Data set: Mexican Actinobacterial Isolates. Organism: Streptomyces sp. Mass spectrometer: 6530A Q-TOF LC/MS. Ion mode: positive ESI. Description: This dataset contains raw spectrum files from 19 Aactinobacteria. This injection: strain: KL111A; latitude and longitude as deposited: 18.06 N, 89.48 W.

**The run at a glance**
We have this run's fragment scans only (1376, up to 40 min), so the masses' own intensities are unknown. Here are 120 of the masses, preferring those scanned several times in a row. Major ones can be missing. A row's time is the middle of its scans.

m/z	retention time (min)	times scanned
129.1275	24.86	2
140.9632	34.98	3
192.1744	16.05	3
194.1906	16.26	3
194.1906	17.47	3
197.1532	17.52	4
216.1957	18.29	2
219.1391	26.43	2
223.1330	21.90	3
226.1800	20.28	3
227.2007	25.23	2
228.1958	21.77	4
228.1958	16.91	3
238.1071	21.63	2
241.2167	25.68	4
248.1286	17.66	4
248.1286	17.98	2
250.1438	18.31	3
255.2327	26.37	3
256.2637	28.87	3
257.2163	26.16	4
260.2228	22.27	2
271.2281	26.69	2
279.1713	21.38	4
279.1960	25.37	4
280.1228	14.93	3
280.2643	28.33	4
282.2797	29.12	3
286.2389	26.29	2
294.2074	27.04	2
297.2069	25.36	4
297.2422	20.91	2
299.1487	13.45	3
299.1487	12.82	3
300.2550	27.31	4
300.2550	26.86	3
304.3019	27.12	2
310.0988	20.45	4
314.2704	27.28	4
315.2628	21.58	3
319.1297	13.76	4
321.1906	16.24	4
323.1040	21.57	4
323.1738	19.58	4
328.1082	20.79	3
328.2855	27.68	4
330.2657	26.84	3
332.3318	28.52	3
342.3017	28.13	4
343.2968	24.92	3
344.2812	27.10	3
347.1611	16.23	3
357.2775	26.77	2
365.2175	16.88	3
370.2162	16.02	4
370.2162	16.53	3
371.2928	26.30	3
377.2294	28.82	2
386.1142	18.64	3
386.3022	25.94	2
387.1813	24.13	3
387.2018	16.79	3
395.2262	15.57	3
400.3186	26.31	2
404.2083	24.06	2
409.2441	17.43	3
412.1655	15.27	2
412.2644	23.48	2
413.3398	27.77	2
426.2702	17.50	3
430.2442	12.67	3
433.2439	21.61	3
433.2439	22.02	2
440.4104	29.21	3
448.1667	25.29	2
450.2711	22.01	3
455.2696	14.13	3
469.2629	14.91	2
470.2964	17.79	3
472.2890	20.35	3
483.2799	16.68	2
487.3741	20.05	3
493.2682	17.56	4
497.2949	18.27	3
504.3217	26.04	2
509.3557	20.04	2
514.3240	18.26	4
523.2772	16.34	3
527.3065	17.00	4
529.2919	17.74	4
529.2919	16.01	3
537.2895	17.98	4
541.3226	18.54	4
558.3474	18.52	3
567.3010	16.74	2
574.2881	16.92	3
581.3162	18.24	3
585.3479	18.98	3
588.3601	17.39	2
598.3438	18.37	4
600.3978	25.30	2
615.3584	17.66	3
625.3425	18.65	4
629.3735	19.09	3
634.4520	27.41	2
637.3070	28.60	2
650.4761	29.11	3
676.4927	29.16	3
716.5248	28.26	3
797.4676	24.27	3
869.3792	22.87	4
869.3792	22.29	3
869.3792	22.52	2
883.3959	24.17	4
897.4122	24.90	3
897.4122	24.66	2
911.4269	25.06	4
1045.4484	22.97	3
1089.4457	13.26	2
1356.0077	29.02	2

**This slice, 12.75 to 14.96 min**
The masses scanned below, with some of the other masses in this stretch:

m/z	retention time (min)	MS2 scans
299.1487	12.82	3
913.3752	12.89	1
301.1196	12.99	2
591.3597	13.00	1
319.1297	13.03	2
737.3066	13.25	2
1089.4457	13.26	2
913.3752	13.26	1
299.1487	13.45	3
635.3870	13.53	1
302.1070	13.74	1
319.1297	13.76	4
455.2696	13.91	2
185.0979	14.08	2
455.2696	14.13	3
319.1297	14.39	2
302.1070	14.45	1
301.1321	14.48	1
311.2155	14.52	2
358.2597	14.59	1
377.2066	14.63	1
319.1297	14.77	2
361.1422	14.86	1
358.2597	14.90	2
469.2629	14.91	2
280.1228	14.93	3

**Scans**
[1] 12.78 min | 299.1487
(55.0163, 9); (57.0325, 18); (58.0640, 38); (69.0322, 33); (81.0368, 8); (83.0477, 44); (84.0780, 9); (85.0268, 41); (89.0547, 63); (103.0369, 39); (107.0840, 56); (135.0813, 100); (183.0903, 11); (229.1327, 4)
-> Best ion formula, uncertain: C15H23O6+.
Peaks:
135.0813: C9H11O+
107.0840: C8H11+
103.0369: C4H7O3+
85.0268: C4H5O2+
83.0477: C5H7O+
69.0322: C4H5O+
57.0325: C3H5O+
55.0163: C3H3O+

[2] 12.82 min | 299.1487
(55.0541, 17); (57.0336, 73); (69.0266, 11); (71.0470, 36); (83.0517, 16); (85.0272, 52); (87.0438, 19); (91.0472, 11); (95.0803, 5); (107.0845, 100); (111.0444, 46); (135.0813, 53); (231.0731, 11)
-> Best ion formula, uncertain: C15H23O6+.
Possible structures for C15H22O6 [M+H]+ (probability):
Pestarhamnose B, Cc1cc(OC2OC(C)C(O)C(O)C2O)c(C)c(O)c1C: 16%
none of these: 84%
Peaks:
135.0813: C9H11O+
111.0444: C6H7O2+
107.0845: C8H11+
87.0438: C4H7O2+
85.0272: C4H5O2+
71.0470: C4H7O+
57.0336: C3H5O+
55.0541: C4H7+

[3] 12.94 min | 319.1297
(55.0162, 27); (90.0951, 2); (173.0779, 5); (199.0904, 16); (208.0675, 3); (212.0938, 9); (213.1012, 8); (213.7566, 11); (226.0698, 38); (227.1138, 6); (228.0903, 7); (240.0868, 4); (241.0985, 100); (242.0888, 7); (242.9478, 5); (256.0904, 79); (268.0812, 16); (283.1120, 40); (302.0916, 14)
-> Best ion formula, uncertain: C16H19N2O5+. This ion alone may not settle the call.
Peaks:
241.0985: C14H13N2O2+ loss of C2H6O3
240.0868: C11H14NO5+ loss of C5H5N
226.0698: C10H12NO5+ loss of C6H7N
213.1012: C13H13N2O+
55.0162: C3H3O+

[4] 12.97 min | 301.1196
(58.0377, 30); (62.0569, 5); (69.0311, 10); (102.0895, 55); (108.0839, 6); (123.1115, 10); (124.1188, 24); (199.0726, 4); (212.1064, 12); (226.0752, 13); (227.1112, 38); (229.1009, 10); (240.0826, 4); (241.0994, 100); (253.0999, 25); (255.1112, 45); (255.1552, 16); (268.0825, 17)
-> Best ion formula, uncertain: C16H17N2O4+. This scan alone may not settle the call.

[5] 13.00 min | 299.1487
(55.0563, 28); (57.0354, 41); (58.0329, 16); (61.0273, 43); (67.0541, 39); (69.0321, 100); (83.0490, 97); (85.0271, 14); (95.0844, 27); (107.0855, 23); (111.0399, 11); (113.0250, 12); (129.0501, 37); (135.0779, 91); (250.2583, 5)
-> Likely formula C15H22O6 ([M+H]+, ion C15H23O6+).
Possible structures for C15H22O6 [M+H]+ (probability):
Cc1ccc(C2OCC(O)C(C(O)C(O)CO)O2)cc1C: 14%
Cc1ccc(C2OC(CO)C(O)C(C(O)CO)O2)cc1C: 11%
Cc1ccc(C2OCC(O)C(C(O)C(O)CO)O2)c(C)c1: 5%
none of these: 70%
Peaks:
107.0855: C8H11+
95.0844: C7H11+
85.0271: C4H5O2+
83.0490: C5H7O+
69.0321: C4H5O+
67.0541: C5H7+
61.0273: C2H5O2+

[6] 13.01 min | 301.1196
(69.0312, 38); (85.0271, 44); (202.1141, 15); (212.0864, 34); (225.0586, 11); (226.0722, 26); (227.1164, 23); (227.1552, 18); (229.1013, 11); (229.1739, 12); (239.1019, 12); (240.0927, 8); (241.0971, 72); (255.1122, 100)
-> Best ion formula, uncertain: C16H17N2O4+.
Peaks:
255.1122: C15H15N2O2+ loss of CH2O2
241.0971: C14H13N2O2+ loss of C2H4O2
227.1164: C14H15N2O+ loss of C2H2O3
85.0271: C4H5O2+

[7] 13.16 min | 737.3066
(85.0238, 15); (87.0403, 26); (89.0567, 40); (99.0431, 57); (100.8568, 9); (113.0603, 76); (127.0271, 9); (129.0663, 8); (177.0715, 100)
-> [M+H]+ of C29H52O21; probably COC1C(CO)OC(OCC2OC(OC3C(CO)OC(C)C(O)C3O)C(O)C(O)C2OC2OC(CO)C(OC)C(O)C2OCCO)C(O)C1O or a near isomer.
Peaks:
177.0715: C14H9+
113.0603: C6H9O2+
99.0431: C5H7O2+

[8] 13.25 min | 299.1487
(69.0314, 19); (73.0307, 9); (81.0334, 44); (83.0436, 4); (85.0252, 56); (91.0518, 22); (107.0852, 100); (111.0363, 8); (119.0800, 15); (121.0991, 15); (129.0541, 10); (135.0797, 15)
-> Likely formula C15H22O6 ([M+H]+, ion C15H23O6+). This scan alone may not settle the call.
Possible structures for C15H22O6 [M+H]+ (probability):
Cc1ccc(C2OC(CO)C(O)C(C(O)CO)O2)cc1C: 15%
Cc1ccc(C2OCC(O)C(C(O)C(O)CO)O2)cc1C: 3%
none of these: 82%
Peaks:
135.0797: C9H11O+
129.0541: C6H9O3+
121.0991: C9H13+
107.0852: C8H11+
81.0334: C5H5O+
69.0314: C4H5O+

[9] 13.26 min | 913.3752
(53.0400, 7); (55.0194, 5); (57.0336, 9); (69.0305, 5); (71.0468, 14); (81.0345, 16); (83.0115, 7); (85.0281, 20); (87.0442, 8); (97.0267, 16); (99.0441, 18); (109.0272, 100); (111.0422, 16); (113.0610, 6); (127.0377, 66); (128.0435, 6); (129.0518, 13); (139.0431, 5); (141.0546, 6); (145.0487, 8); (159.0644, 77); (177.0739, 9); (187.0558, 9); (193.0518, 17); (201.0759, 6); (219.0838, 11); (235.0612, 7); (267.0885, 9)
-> Low-mass fragments fit 113.0610 C6H9O2+, 87.0442 C4H7O2+, 57.0336 C3H5O+, 55.0194 C3H3O+, 53.0400 C4H5+.

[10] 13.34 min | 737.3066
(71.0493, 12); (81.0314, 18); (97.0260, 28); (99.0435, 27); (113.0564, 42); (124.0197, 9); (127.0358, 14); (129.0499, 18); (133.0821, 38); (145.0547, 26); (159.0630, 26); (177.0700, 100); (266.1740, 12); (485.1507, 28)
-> [M+H]+ of C29H52O21; a weak lead is COC1C(CO)OC(OCC2OC(OC3C(CO)OC(C)C(O)C3O)C(O)C(O)C2OC2OC(CO)C(OC)C(O)C2OCCO)C(O)C1O or something close to it.
Peaks:
485.1507: C18H29O15+
177.0700: C14H9+
159.0630: C7H11O4+
99.0435: C5H7O2+
81.0314: C5H5O+
71.0493: C4H7O+

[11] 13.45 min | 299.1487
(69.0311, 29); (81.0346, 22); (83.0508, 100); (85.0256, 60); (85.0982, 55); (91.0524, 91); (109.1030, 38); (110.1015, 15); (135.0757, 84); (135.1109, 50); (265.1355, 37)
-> Composition C15H23O6+; not identified further. This scan alone may not settle the call. Much of the strong signal is not assigned to this ion.

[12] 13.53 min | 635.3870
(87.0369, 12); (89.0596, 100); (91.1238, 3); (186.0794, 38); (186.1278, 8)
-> [M+H]+ of C28H58O15, probably HO-PEG14-OH, OCCOCCOCCOCCOCCOCCOCCOCCOCCOCCOCCOCCOCCOCCO. This scan alone may not settle the call.
Possible structures for C28H58O15 [M+H]+ (probability):
HO-PEG14-OH, OCCOCCOCCOCCOCCOCCOCCOCCOCCOCCOCCOCCOCCOCCO: 79%
none of these: 21%
Peaks:
89.0596: C4H9O2+ from *CCOCCO

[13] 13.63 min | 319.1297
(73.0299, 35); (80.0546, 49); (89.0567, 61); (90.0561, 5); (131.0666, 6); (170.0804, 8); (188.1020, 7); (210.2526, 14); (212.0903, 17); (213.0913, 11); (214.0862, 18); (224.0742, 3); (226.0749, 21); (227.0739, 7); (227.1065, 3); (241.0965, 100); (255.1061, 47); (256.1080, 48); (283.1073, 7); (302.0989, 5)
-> Composition C16H19N2O5+; not identified further. This scan alone may not settle the call.

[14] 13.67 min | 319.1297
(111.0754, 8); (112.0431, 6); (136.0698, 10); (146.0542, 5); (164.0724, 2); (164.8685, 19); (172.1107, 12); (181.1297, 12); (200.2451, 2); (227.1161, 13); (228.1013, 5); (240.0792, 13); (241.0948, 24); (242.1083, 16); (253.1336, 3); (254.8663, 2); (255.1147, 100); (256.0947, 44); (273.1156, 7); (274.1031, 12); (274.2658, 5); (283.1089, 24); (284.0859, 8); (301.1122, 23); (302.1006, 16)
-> Composition C16H19N2O5+; not identified further.
Possible structures for C16H18N2O5 [M+H]+ (probability):
C=CC1=C(C)C(=O)NC1(O)C=C1NC(=O)C(CCC(=O)O)=C1C: 8%
C=CC1=C(C)C(O)(C=C2NC(=O)C(CCC(=O)O)=C2C)NC1=O: 6%
none of these: 86%
Peaks:
302.1006: C16H16NO5+ loss of NH3
283.1089: C16H15N2O3+ loss of 2 H2O
256.0947: C15H14NO3+ loss of CH5NO2
255.1147: C15H15N2O2+ loss of CH2O2 + H2O
241.0948: C14H13N2O2+ loss of C2H6O3
228.1013: C14H14NO2+ loss of C2H5NO3
227.1161: C14H15N2O+ loss of C2H4O4
172.1107: C12H14N+

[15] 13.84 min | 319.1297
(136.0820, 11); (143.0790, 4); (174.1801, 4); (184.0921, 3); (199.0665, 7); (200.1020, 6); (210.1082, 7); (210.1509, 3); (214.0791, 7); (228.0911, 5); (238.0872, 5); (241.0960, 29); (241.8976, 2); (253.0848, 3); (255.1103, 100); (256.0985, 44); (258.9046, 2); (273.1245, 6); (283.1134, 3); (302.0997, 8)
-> Best ion formula, uncertain: C16H19N2O5+.
Peaks:
302.0997: C16H16NO5+ loss of NH3
273.1245: C15H17N2O3+ loss of CH2O2
256.0985: C15H14NO3+ loss of CH5NO2
255.1103: C15H15N2O2+ loss of CH2O2 + H2O
241.0960: C14H13N2O2+ loss of C2H6O3
238.0872: C15H12NO2+

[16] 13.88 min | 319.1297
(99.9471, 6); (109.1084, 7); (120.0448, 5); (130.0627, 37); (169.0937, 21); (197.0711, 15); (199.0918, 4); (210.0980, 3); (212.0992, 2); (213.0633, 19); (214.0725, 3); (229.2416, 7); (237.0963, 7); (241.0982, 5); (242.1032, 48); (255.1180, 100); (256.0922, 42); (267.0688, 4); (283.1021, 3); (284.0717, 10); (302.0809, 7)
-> Best ion formula, uncertain: C16H19N2O5+. This scan alone may not settle the call. Much of the strong signal is not assigned to this ion.

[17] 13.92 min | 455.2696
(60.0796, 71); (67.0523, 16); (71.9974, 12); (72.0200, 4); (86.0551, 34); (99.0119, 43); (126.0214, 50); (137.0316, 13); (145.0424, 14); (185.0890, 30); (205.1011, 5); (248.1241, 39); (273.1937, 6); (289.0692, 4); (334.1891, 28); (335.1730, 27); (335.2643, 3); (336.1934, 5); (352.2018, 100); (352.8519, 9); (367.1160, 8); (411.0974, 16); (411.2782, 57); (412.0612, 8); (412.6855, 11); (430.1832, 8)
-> Losses from the precursor: CO2 to 411.2782. Low-mass fragments fit 60.0796 C3H10N+.

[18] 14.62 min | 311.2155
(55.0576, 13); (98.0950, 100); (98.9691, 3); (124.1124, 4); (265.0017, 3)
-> Tentative formulas, best first: C17H31N2OS+, score 0.09. Low-mass fragments fit 98.0950 C6H12N+.

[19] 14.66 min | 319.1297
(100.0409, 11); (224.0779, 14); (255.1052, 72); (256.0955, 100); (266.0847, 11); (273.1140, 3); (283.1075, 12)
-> Losses from the precursor: 2 H2O to 283.1075. Low-mass fragments fit 100.0409 C4H6NO2+.

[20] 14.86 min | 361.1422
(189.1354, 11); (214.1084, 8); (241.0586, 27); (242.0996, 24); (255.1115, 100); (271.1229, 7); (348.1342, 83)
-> Tentative formulas, best first: C18H21N2O6+, score 0.10; C15H25N2O6S+, score 0.10.

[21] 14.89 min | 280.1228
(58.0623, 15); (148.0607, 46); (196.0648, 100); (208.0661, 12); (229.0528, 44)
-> Likely formula C12H17N5OS ([M+H]+, ion C12H18N5OS+). This scan alone may not settle the call.
Possible structures for C12H17N5OS [M+H]+ (probability):
CSc1nc(NCC=C(C)CO)c2c(ncn2C)n1: 15%
CSc1nc(NCC=C(C)CO)c2ncn(C)c2n1 (in silico): 5%
CSc1nc(N(C)CC=C(C)CO)c2[nH]cnc2n1 (in silico): 4%
none of these: 76%
Peaks:
196.0648: C7H10N5S+ loss of C5H8O
148.0607: C6H6N5+

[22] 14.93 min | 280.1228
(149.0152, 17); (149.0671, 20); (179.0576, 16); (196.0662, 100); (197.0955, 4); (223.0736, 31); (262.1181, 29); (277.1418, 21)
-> Likely formula C12H17N5OS ([M+H]+, ion C12H18N5OS+). This scan alone may not settle the call.
Possible structures for C12H17N5OS [M+H]+ (probability):
CSc1nc(NCC=C(C)CO)c2c(ncn2C)n1: 15%
CSc1nc(NCC=C(C)CO)c2ncn(C)c2n1 (in silico): 5%
CSc1nc(N(C)CC=C(C)CO)c2[nH]cnc2n1 (in silico): 4%
none of these: 76%
Peaks:
149.0152: C7H5N2S+

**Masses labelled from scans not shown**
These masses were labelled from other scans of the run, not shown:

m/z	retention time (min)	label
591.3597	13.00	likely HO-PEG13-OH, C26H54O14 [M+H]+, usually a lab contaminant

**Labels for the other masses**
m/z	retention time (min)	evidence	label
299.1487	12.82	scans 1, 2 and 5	probably C15H22O6 [M+H]+
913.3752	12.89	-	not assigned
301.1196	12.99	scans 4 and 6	tentatively C16H17N2O4+
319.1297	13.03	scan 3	tentatively C16H19N2O5+
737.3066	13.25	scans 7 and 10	likely COC1C(CO)OC(OCC2OC(OC3C(CO)OC(C)C(O)C3O)C(O)C(O)C2OC2OC(CO)C(OC)C(O)C2OCCO)C(O)C1O or an isomer, C29H52O21 [M+H]+
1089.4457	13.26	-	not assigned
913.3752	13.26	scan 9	not assigned
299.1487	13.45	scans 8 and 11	probably C15H22O6 [M+H]+
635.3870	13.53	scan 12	likely HO-PEG14-OH, C28H58O15 [M+H]+, usually a lab contaminant
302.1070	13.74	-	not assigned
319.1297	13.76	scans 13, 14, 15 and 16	probably C16H19N2O5+
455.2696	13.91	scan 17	not assigned
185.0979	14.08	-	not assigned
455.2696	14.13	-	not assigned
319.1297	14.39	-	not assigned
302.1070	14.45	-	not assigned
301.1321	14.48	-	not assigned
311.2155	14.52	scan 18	not assigned
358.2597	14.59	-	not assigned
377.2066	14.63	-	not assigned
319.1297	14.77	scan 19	not assigned
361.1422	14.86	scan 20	not assigned
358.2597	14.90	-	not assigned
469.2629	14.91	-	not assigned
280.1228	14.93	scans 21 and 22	probably C12H17N5OS [M+H]+